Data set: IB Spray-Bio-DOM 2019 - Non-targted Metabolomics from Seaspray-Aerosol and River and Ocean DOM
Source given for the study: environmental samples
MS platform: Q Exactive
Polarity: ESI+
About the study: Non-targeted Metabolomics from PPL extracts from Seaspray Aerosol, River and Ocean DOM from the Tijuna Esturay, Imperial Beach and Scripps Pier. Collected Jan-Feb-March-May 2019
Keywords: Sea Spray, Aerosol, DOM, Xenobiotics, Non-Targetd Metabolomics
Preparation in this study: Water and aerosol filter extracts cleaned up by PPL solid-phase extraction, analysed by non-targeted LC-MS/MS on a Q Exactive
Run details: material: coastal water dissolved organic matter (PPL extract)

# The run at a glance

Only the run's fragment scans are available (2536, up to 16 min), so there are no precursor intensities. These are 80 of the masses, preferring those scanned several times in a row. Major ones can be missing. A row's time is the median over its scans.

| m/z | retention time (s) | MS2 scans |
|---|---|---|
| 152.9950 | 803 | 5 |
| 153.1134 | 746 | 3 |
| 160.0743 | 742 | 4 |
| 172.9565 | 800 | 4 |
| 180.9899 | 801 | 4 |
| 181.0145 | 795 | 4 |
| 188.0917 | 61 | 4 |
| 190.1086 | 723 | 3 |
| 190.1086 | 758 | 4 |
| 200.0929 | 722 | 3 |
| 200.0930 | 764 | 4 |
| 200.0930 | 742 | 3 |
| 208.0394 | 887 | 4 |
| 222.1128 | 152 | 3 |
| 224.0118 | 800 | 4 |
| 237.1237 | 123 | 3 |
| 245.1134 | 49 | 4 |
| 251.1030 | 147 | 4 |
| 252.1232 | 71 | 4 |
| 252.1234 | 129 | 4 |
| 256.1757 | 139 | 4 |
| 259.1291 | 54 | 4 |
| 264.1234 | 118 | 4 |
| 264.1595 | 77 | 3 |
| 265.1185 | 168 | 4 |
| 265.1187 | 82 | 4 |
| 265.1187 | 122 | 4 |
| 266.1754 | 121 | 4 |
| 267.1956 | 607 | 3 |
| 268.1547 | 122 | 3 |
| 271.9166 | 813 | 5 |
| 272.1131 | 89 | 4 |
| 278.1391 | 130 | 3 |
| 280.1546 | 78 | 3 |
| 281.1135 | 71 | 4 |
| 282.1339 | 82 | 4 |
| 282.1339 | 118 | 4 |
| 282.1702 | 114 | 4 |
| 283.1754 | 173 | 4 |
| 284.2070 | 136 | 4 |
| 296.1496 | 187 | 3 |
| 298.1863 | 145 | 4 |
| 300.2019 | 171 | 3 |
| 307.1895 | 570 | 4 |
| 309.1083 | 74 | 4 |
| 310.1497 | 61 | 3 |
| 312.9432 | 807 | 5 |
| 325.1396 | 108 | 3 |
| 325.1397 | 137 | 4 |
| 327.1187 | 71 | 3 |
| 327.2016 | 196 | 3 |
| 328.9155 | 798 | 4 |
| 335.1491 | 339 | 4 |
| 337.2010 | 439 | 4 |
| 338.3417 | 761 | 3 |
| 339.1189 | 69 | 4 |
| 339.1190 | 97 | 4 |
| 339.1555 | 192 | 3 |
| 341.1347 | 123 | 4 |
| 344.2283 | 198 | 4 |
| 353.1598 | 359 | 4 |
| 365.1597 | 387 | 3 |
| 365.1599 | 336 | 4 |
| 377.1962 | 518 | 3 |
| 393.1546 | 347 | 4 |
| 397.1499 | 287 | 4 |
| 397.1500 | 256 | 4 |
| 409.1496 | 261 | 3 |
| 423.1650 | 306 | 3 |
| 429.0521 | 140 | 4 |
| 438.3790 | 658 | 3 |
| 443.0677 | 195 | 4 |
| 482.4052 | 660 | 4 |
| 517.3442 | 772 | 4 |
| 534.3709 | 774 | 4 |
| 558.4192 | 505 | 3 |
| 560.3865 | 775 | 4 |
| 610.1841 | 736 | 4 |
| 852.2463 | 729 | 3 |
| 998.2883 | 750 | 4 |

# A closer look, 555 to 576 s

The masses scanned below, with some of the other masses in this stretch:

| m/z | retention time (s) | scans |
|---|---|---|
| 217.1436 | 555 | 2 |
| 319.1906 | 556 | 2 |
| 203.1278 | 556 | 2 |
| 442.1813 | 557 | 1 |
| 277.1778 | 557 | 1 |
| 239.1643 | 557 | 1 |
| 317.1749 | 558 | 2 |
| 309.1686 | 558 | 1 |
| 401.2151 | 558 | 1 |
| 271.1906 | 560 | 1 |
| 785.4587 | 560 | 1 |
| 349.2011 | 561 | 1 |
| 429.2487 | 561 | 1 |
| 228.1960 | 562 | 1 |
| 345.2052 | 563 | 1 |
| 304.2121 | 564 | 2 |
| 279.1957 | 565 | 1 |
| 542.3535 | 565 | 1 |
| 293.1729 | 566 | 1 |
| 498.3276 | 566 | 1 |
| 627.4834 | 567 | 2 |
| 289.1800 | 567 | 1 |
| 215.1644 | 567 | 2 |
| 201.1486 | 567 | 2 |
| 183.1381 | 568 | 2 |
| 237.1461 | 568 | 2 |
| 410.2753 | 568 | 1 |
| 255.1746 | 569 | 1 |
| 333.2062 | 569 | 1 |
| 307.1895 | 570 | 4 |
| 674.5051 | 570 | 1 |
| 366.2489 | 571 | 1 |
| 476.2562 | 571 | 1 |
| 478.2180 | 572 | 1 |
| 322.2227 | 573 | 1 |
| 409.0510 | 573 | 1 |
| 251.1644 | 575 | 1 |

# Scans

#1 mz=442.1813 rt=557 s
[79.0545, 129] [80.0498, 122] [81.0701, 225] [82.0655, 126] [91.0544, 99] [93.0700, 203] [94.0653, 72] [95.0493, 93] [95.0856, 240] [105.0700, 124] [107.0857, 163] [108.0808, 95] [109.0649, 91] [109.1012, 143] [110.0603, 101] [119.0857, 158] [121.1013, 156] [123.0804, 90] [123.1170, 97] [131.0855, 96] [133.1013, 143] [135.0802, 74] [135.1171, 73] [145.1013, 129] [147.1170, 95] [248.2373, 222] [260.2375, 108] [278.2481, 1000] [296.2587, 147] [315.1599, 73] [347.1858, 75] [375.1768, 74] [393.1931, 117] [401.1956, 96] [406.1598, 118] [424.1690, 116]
Formula candidates: C21H33NO5PS+, score 0.15. Losses from the precursor: 2 H2O to 406.1598. Low-mass fragments fit 147.1170 C11H15+, 145.1013 C11H13+, 135.1171 C10H15+, 135.0802 C9H11O+, 133.1013 C10H13+, 131.0855 C10H11+, 123.1170 C9H15+, 123.0804 C8H11O+, 121.1013 C9H13+, 119.0857 C9H11+, 110.0603 C6H8NO+, 109.1012 C8H13+, 109.0649 C7H9O+, 108.0808 C7H10N+, 107.0857 C8H11+, 105.0700 C8H9+, 95.0856 C7H11+, 95.0493 C6H7O+, 94.0653 C6H8N+, 93.0700 C7H9+, 91.0544 C7H7+, 82.0655 C5H8N+, 81.0701 C6H9+, 80.0498 C5H6N+, 79.0545 C6H7+.

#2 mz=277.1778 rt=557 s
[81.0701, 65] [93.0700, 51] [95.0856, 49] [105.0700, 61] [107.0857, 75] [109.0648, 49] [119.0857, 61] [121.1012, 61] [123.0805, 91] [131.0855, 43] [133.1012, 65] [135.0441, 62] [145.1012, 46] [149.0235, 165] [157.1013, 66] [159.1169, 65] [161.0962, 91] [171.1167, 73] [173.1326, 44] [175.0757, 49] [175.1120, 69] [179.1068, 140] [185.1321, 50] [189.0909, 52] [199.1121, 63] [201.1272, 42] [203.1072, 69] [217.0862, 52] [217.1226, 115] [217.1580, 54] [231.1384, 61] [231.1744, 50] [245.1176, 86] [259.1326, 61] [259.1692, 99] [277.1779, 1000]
Ion C15H26NaO3+, likely [M+Na]+ of C15H26O3; structure open. This scan alone may not settle the call.
Peak formulas, by exact mass:
81.0701 C6H9+
93.0700 C7H9+
95.0856 C7H11+
105.0700 C8H9+
107.0857 C8H11+
109.0648 C7H9O+
119.0857 C9H11+
121.1012 C9H13+
123.0805 C8H11O+
131.0855 C10H11+
133.1012 C10H13+
145.1012 C11H13+
157.1013 C12H13+
159.1169 C12H15+
171.1167 C13H15+
173.1326 C13H17+
175.1120 C12H15O+
179.1068 C11H15O2+
185.1321 C14H17+
217.1580 C15H21O+
277.1779 C15H26NaO3+ (precursor)

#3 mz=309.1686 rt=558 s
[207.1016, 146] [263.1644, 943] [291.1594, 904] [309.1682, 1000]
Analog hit: a known compound | CC(C(=O)O)=C1CCC2(C)CCC(O)C(C)C2C1=O | [M+H]+ | delta +42.0106 | +C2H2O. Ion C17H25O5+, neutral C17H24O5. The formula is firmer than the structure.
Peak formulas, by exact mass:
263.1644 C16H23O3+ loss of CH2O2
291.1594 C17H23O4+ loss of H2O
309.1682 C17H25O5+ (precursor)

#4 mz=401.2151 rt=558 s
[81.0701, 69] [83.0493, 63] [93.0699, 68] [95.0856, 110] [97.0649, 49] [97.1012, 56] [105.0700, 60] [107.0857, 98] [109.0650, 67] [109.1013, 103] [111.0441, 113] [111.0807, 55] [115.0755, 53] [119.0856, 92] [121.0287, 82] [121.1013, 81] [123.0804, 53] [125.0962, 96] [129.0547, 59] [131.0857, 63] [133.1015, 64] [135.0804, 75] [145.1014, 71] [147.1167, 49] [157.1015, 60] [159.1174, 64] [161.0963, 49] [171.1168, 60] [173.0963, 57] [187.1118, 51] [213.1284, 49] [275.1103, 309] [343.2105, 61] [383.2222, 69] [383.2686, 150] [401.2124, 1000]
Low-mass fragments fit 171.1168 C13H15+, 159.1174 C12H15+, 157.1015 C12H13+, 147.1167 C11H15+, 145.1014 C11H13+, 135.0804 C9H11O+, 133.1015 C10H13+, 131.0857 C10H11+, 129.0547 C6H9O3+, 125.0962 C8H13O+, 123.0804 C8H11O+, 121.1013 C9H13+, 119.0856 C9H11+, 115.0755 C6H11O2+, 111.0807 C7H11O+, 111.0441 C6H7O2+, 109.1013 C8H13+, 109.0650 C7H9O+, 107.0857 C8H11+, 105.0700 C8H9+, 97.1012 C7H13+, 97.0649 C6H9O+, 95.0856 C7H11+, 93.0699 C7H9+, 83.0493 C5H7O+, 81.0701 C6H9+.

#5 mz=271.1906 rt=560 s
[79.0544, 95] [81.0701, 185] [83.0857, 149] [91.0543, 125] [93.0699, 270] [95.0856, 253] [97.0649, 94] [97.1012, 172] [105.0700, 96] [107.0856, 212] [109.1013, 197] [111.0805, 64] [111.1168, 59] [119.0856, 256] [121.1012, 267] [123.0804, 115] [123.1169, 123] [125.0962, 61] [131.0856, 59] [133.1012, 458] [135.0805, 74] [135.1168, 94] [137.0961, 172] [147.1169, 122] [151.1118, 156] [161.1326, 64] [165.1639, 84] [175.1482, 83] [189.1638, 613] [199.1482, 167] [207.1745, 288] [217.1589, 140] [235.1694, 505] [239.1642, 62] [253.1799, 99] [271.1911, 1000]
Ion C15H27O4+, likely [M+H]+ of C15H26O4; structure open. Likely class: Fatty Acyls.
Peak formulas, by exact mass:
79.0544 C6H7+
81.0701 C6H9+
83.0857 C6H11+
91.0543 C7H7+
93.0699 C7H9+
95.0856 C7H11+
97.0649 C6H9O+
97.1012 C7H13+
105.0700 C8H9+
107.0856 C8H11+
109.1013 C8H13+
111.0805 C7H11O+
111.1168 C8H15+
119.0856 C9H11+
121.1012 C9H13+
123.0804 C8H11O+
123.1169 C9H15+
125.0962 C8H13O+
131.0856 C10H11+
133.1012 C10H13+
135.0805 C9H11O+
135.1168 C10H15+
137.0961 C9H13O+
147.1169 C11H15+
151.1118 C10H15O+
161.1326 C12H17+
165.1639 C12H21+
175.1482 C13H19+
189.1638 C14H21+
199.1482 C15H19+
207.1745 C14H23O+ loss of CH2O2 + H2O
217.1589 C15H21O+ loss of 3 H2O
235.1694 C15H23O2+ loss of 2 H2O
239.1642 C14H23O3+ loss of CH4O
253.1799 C15H25O3+ loss of H2O
271.1911 C15H27O4+ (precursor)

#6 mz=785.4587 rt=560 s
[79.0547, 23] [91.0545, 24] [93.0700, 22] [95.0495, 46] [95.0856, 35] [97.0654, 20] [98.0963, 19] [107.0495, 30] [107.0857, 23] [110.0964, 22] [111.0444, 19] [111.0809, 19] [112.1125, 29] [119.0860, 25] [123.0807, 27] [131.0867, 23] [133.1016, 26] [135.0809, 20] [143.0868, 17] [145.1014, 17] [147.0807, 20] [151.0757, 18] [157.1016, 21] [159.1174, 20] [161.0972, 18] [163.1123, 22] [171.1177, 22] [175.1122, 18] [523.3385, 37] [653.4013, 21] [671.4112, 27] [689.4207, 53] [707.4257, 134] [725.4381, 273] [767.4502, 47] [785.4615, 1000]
Ion formula probably C43H65N2O11+.
Peak formulas, by exact mass:
79.0547 C6H7+
91.0545 C7H7+
93.0700 C7H9+
95.0495 C6H7O+
95.0856 C7H11+
97.0654 C6H9O+
98.0963 C6H12N+
107.0495 C7H7O+
107.0857 C8H11+
110.0964 C7H12N+
111.0444 C6H7O2+
111.0809 C7H11O+
112.1125 C7H14N+
119.0860 C9H11+
123.0807 C8H11O+
133.1016 C10H13+
135.0809 C9H11O+
145.1014 C11H13+
147.0807 C10H11O+
151.0757 C9H11O2+
157.1016 C12H13+
159.1174 C12H15+
163.1123 C11H15O+
171.1177 C13H15+
175.1122 C12H15O+
523.3385 C28H47N2O7+
653.4013 C34H57N2O10+
671.4112 C34H59N2O11+
707.4257 C41H59N2O8+ loss of C2H6O3
725.4381 C41H61N2O9+ loss of C2H4O2
767.4502 C43H63N2O10+ loss of H2O
785.4615 C43H65N2O11+ (precursor)

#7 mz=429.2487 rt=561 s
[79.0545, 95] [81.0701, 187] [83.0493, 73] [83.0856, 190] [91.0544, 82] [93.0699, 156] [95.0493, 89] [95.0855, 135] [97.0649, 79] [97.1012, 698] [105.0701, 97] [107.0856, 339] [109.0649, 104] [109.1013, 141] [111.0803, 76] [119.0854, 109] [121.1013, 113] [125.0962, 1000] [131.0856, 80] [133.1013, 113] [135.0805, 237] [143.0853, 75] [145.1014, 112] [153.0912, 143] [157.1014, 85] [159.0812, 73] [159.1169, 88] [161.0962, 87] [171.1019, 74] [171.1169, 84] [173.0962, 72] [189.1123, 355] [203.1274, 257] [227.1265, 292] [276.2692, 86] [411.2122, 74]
Ion formula probably C22H37O8+.
Peak formulas, by exact mass:
79.0545 C6H7+
81.0701 C6H9+
83.0493 C5H7O+
83.0856 C6H11+
91.0544 C7H7+
93.0699 C7H9+
95.0493 C6H7O+
95.0855 C7H11+
97.0649 C6H9O+
97.1012 C7H13+
105.0701 C8H9+
107.0856 C8H11+
109.0649 C7H9O+
109.1013 C8H13+
111.0803 C7H11O+
119.0854 C9H11+
121.1013 C9H13+
125.0962 C8H13O+
131.0856 C10H11+
133.1013 C10H13+
135.0805 C9H11O+
143.0853 C11H11+
145.1014 C11H13+
153.0912 C9H13O2+
157.1014 C12H13+
159.0812 C11H11O+
159.1169 C12H15+
161.0962 C11H13O+
171.1019 C9H15O3+
171.1169 C13H15+
173.0962 C12H13O+
189.1123 C9H17O4+
203.1274 C10H19O4+

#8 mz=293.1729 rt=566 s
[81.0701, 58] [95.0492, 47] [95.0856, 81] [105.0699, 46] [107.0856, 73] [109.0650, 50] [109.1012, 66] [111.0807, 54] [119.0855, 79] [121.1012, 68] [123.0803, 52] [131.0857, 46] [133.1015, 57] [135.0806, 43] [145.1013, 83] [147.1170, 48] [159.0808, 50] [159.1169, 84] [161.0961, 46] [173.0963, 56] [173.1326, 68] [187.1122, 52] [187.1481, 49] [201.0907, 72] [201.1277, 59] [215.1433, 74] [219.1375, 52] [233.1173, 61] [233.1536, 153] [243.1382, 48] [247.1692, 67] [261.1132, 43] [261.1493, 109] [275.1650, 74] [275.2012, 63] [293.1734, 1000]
Ion formula probably C15H26NaO4+. This ion alone may not settle the call.
Peak formulas, by exact mass:
81.0701 C6H9+
95.0492 C6H7O+
95.0856 C7H11+
105.0699 C8H9+
107.0856 C8H11+
109.0650 C7H9O+
109.1012 C8H13+
111.0807 C7H11O+
119.0855 C9H11+
121.1012 C9H13+
123.0803 C8H11O+
131.0857 C10H11+
133.1015 C10H13+
135.0806 C9H11O+
145.1013 C11H13+
147.1170 C11H15+
159.0808 C11H11O+
159.1169 C12H15+
161.0961 C11H13O+
173.0963 C12H13O+
173.1326 C13H17+
187.1122 C13H15O+
187.1481 C14H19+
201.1277 C14H17O+
215.1433 C15H19O+
219.1375 C14H19O2+
233.1536 C15H21O2+
293.1734 C15H26NaO4+ (precursor)

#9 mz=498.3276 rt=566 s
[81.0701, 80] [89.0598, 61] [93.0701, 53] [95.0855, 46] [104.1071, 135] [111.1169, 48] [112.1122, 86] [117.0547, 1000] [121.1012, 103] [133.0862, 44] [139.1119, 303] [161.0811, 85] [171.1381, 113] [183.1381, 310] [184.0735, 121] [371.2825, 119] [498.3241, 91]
Ion C23H48NO10+, likely [M+NH4]+ of C23H44O10; structure open. This scan alone may not settle the call.
Peak formulas, by exact mass:
81.0701 C6H9+
89.0598 C4H9O2+
93.0701 C7H9+
95.0855 C7H11+
111.1169 C8H15+
117.0547 C5H9O3+
121.1012 C9H13+
133.0862 C6H13O3+
139.1119 C9H15O+
161.0811 C7H13O4+
171.1381 C10H19O2+
183.1381 C11H19O2+
498.3241 C23H48NO10+ (precursor)

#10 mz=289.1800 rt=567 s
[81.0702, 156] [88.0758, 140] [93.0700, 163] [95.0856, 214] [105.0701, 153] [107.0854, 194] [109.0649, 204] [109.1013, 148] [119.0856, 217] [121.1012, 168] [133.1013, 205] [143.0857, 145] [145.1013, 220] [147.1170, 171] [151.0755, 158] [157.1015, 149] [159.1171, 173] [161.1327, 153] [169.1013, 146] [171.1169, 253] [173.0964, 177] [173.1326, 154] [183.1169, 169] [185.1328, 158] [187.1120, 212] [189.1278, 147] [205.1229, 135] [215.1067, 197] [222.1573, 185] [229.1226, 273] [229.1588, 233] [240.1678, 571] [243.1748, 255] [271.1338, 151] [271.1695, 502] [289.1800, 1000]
Ion formula C18H25O3+; adduct and structure open.
Peak formulas, by exact mass:
81.0702 C6H9+
93.0700 C7H9+
95.0856 C7H11+
105.0701 C8H9+
107.0854 C8H11+
109.0649 C7H9O+
109.1013 C8H13+
119.0856 C9H11+
121.1012 C9H13+
133.1013 C10H13+
143.0857 C11H11+
145.1013 C11H13+
147.1170 C11H15+
151.0755 C9H11O2+
157.1015 C12H13+
159.1171 C12H15+
161.1327 C12H17+
169.1013 C13H13+
171.1169 C13H15+
173.0964 C12H13O+
173.1326 C13H17+
183.1169 C14H15+
185.1328 C14H17+
187.1120 C13H15O+
189.1278 C13H17O+
205.1229 C13H17O2+ loss of C5H8O
215.1067 C14H15O2+ loss of C4H10O
229.1226 C15H17O2+ loss of C3H8O
229.1588 C16H21O+ loss of C2H4O2
243.1748 C17H23O+ loss of CH2O2
271.1695 C18H23O2+ loss of H2O
289.1800 C18H25O3+ (precursor)

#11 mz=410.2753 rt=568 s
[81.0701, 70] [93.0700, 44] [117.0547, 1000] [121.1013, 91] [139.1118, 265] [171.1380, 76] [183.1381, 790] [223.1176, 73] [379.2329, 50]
Ion C19H40NO8+, likely [M+NH4]+ of C19H36O8; structure open.
Peak formulas, by exact mass:
81.0701 C6H9+
93.0700 C7H9+
117.0547 C5H9O3+
121.1013 C9H13+
139.1118 C9H15O+
171.1380 C10H19O2+
183.1381 C11H19O2+
223.1176 C9H19O6+
379.2329 C18H35O8+ loss of CH5N

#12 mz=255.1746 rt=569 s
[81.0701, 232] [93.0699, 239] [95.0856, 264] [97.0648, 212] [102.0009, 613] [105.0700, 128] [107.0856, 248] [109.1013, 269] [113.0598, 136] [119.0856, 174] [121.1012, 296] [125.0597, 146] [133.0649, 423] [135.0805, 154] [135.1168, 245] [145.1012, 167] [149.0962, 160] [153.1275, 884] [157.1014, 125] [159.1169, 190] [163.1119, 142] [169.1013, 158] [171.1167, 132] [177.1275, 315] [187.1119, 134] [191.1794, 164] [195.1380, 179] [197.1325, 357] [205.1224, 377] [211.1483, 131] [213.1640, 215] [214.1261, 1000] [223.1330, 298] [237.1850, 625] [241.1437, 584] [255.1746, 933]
Ion formula C18H23O+; adduct and structure open.
Peak formulas, by exact mass:
81.0701 C6H9+
93.0699 C7H9+
95.0856 C7H11+
97.0648 C6H9O+
105.0700 C8H9+
107.0856 C8H11+
109.1013 C8H13+
119.0856 C9H11+
121.1012 C9H13+
133.0649 C9H9O+
135.0805 C9H11O+
135.1168 C10H15+
145.1012 C11H13+
149.0962 C10H13O+
153.1275 C10H17O+
157.1014 C12H13+ loss of C6H10O
159.1169 C12H15+ loss of C6H8O
163.1119 C11H15O+ loss of C7H8
169.1013 C13H13+ loss of C5H10O
171.1167 C13H15+ loss of C5H8O
177.1275 C12H17O+ loss of C6H6
187.1119 C13H15O+ loss of C5H8
197.1325 C15H17+ loss of C3H6O
211.1483 C16H19+ loss of C2H4O
213.1640 C16H21+ loss of C2H2O
255.1746 C18H23O+ (precursor)

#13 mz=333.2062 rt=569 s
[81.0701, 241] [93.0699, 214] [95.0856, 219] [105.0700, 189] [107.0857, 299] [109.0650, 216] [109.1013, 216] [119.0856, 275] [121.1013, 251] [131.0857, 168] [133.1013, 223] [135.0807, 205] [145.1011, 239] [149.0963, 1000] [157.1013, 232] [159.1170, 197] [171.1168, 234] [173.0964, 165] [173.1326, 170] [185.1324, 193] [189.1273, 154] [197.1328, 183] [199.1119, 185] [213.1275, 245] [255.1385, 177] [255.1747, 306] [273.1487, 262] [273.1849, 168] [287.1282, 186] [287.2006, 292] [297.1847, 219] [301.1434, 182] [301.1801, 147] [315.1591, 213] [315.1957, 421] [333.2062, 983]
Ion formula C20H29O4+; adduct and structure open. This scan alone may not settle the call.
Peak formulas, by exact mass:
81.0701 C6H9+
93.0699 C7H9+
95.0856 C7H11+
105.0700 C8H9+
107.0857 C8H11+
109.0650 C7H9O+
109.1013 C8H13+
119.0856 C9H11+
121.1013 C9H13+
131.0857 C10H11+
133.1013 C10H13+
135.0807 C9H11O+
145.1011 C11H13+
149.0963 C10H13O+
157.1013 C12H13+
159.1170 C12H15+
171.1168 C13H15+
173.0964 C12H13O+
173.1326 C13H17+
185.1324 C14H17+
189.1273 C13H17O+
197.1328 C15H17+
199.1119 C14H15O+
213.1275 C15H17O+
255.1385 C17H19O2+
255.1747 C18H23O+ loss of C2H6O3
273.1487 C17H21O3+ loss of C3H8O
273.1849 C18H25O2+ loss of C2H4O2
287.2006 C19H27O2+ loss of CH2O2
297.1847 C20H25O2+ loss of 2 H2O
301.1801 C19H25O3+ loss of CH4O
315.1957 C20H27O3+ loss of H2O
333.2062 C20H29O4+ (precursor)

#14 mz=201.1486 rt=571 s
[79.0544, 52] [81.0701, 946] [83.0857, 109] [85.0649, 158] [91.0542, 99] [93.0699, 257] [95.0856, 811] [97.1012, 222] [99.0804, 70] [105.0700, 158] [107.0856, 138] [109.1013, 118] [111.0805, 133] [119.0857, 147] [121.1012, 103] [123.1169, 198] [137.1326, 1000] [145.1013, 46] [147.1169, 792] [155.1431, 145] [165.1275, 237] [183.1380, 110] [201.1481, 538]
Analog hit: Brassylic acid | O=C(O)CCCCCCCCCCCC(=O)O | [M+H-H2O]+ | delta -26.0157 | -C2H2. That gives C11H21O3+. The formula is firmer than the structure.
Peak formulas, by exact mass:
79.0544 C6H7+
81.0701 C6H9+
83.0857 C6H11+
85.0649 C5H9O+
91.0542 C7H7+
93.0699 C7H9+
95.0856 C7H11+
97.1012 C7H13+
99.0804 C6H11O+
105.0700 C8H9+
107.0856 C8H11+
109.1013 C8H13+ loss of C3H8O3
111.0805 C7H11O+ loss of C4H10O2
119.0857 C9H11+
121.1012 C9H13+
123.1169 C9H15+ loss of C2H6O3
137.1326 C10H17+ loss of CH2O2 + H2O
147.1169 C11H15+ loss of 3 H2O
155.1431 C10H19O+ loss of CH2O2
165.1275 C11H17O+ loss of 2 H2O
183.1380 C11H19O2+ loss of H2O
201.1481 C11H21O3+ (precursor)

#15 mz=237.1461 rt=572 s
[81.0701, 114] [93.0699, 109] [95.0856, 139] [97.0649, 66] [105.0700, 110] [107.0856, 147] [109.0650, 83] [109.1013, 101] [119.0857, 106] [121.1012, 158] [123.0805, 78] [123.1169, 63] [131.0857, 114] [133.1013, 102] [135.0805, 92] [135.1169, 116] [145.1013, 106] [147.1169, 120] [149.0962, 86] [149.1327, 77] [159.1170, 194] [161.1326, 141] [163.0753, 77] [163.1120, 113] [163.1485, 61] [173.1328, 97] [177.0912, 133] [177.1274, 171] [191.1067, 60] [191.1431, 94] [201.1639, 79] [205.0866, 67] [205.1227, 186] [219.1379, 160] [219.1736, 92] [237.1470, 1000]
Ion formula probably C12H22NaO3+. This scan alone may not settle the call.
Peak formulas, by exact mass:
81.0701 C6H9+
93.0699 C7H9+
95.0856 C7H11+
97.0649 C6H9O+
105.0700 C8H9+
107.0856 C8H11+
109.0650 C7H9O+
109.1013 C8H13+
119.0857 C9H11+
121.1012 C9H13+
123.0805 C8H11O+
123.1169 C9H15+
131.0857 C10H11+
133.1013 C10H13+
135.0805 C9H11O+
135.1169 C10H15+
145.1013 C11H13+
147.1169 C11H15+
149.0962 C10H13O+
149.1327 C11H17+
159.1170 C12H15+
161.1326 C12H17+
163.1120 C11H15O+
163.1485 C12H19+
177.1274 C12H17O+
237.1470 C12H22NaO3+ (precursor)

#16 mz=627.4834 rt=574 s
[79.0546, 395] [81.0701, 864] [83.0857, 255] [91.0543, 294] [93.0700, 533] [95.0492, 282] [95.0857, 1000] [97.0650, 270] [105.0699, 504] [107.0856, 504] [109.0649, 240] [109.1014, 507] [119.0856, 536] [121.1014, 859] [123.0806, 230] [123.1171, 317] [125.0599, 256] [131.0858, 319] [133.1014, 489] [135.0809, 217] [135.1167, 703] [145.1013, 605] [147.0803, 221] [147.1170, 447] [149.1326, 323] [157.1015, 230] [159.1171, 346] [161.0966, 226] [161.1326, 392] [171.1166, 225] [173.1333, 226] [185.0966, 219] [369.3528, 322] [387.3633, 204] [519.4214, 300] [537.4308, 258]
Ion C36H67O8+, likely [M+H]+ of C36H66O8; structure open.
Peak formulas, by exact mass:
79.0546 C6H7+
81.0701 C6H9+
83.0857 C6H11+
91.0543 C7H7+
93.0700 C7H9+
95.0492 C6H7O+
95.0857 C7H11+
97.0650 C6H9O+
105.0699 C8H9+
107.0856 C8H11+
109.0649 C7H9O+
109.1014 C8H13+
119.0856 C9H11+
121.1014 C9H13+
123.0806 C8H11O+
123.1171 C9H15+
125.0599 C7H9O2+
131.0858 C10H11+
133.1014 C10H13+
135.0809 C9H11O+
135.1167 C10H15+
145.1013 C11H13+
147.0803 C10H11O+
147.1170 C11H15+
149.1326 C11H17+
157.1015 C12H13+
159.1171 C12H15+
161.0966 C11H13O+
161.1326 C12H17+
171.1166 C13H15+
173.1333 C13H17+
185.0966 C13H13O+
387.3633 C27H47O+
537.4308 C36H57O3+

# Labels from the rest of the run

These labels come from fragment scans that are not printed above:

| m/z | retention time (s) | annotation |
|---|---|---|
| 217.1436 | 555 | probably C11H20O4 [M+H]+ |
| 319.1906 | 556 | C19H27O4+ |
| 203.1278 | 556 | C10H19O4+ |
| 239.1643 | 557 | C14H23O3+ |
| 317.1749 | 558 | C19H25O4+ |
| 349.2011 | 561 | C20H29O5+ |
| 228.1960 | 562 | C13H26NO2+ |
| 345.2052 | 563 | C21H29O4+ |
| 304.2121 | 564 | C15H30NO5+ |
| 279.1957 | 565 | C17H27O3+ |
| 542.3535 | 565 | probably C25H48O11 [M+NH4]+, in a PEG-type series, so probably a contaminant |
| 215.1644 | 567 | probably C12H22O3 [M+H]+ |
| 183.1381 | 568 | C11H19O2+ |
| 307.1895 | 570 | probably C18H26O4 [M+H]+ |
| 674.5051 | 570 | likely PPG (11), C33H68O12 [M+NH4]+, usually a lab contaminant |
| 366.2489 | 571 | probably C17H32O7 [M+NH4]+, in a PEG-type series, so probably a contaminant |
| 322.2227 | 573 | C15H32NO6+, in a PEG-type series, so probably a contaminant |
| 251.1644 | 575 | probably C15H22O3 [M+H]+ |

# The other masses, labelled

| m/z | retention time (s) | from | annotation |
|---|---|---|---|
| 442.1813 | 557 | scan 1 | unknown |
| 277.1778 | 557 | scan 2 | probably C15H26O3 [M+Na]+ |
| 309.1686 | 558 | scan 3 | probably C17H24O5 [M+H]+ |
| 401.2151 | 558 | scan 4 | unknown |
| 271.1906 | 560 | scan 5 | probably C15H26O4 [M+H]+ |
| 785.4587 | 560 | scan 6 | tentatively C43H65N2O11+ |
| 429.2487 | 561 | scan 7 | tentatively C22H37O8+ |
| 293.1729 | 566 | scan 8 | tentatively C15H26NaO4+ |
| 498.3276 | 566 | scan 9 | probably C23H44O10 [M+NH4]+, in a PEG-type series, so probably a contaminant |
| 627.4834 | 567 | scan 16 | probably C36H66O8 [M+H]+ |
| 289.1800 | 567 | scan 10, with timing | probably [M+H-H2O]+ of the molecule that gives 307.1895 (C18H26O4) |
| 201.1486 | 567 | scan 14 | C11H21O3+ |
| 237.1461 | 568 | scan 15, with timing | probably [M+Na]+ of the molecule that gives 215.1644 (C12H22O3) |
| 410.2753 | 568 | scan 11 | probably C19H36O8 [M+NH4]+, in a PEG-type series, so probably a contaminant |
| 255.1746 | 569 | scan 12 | C18H23O+ |
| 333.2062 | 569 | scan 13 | probably C20H29O4+ |
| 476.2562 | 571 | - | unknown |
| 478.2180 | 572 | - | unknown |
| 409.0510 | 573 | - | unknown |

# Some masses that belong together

- At 567 s, 2 masses probably come from one molecule, C12H22O3: 215.1644 [M+H]+ and 237.1461 [M+Na]+.
- At 570 s, 2 masses probably come from one molecule, C18H26O4: 307.1895 [M+H]+ and 289.1800 [M+H-H2O]+.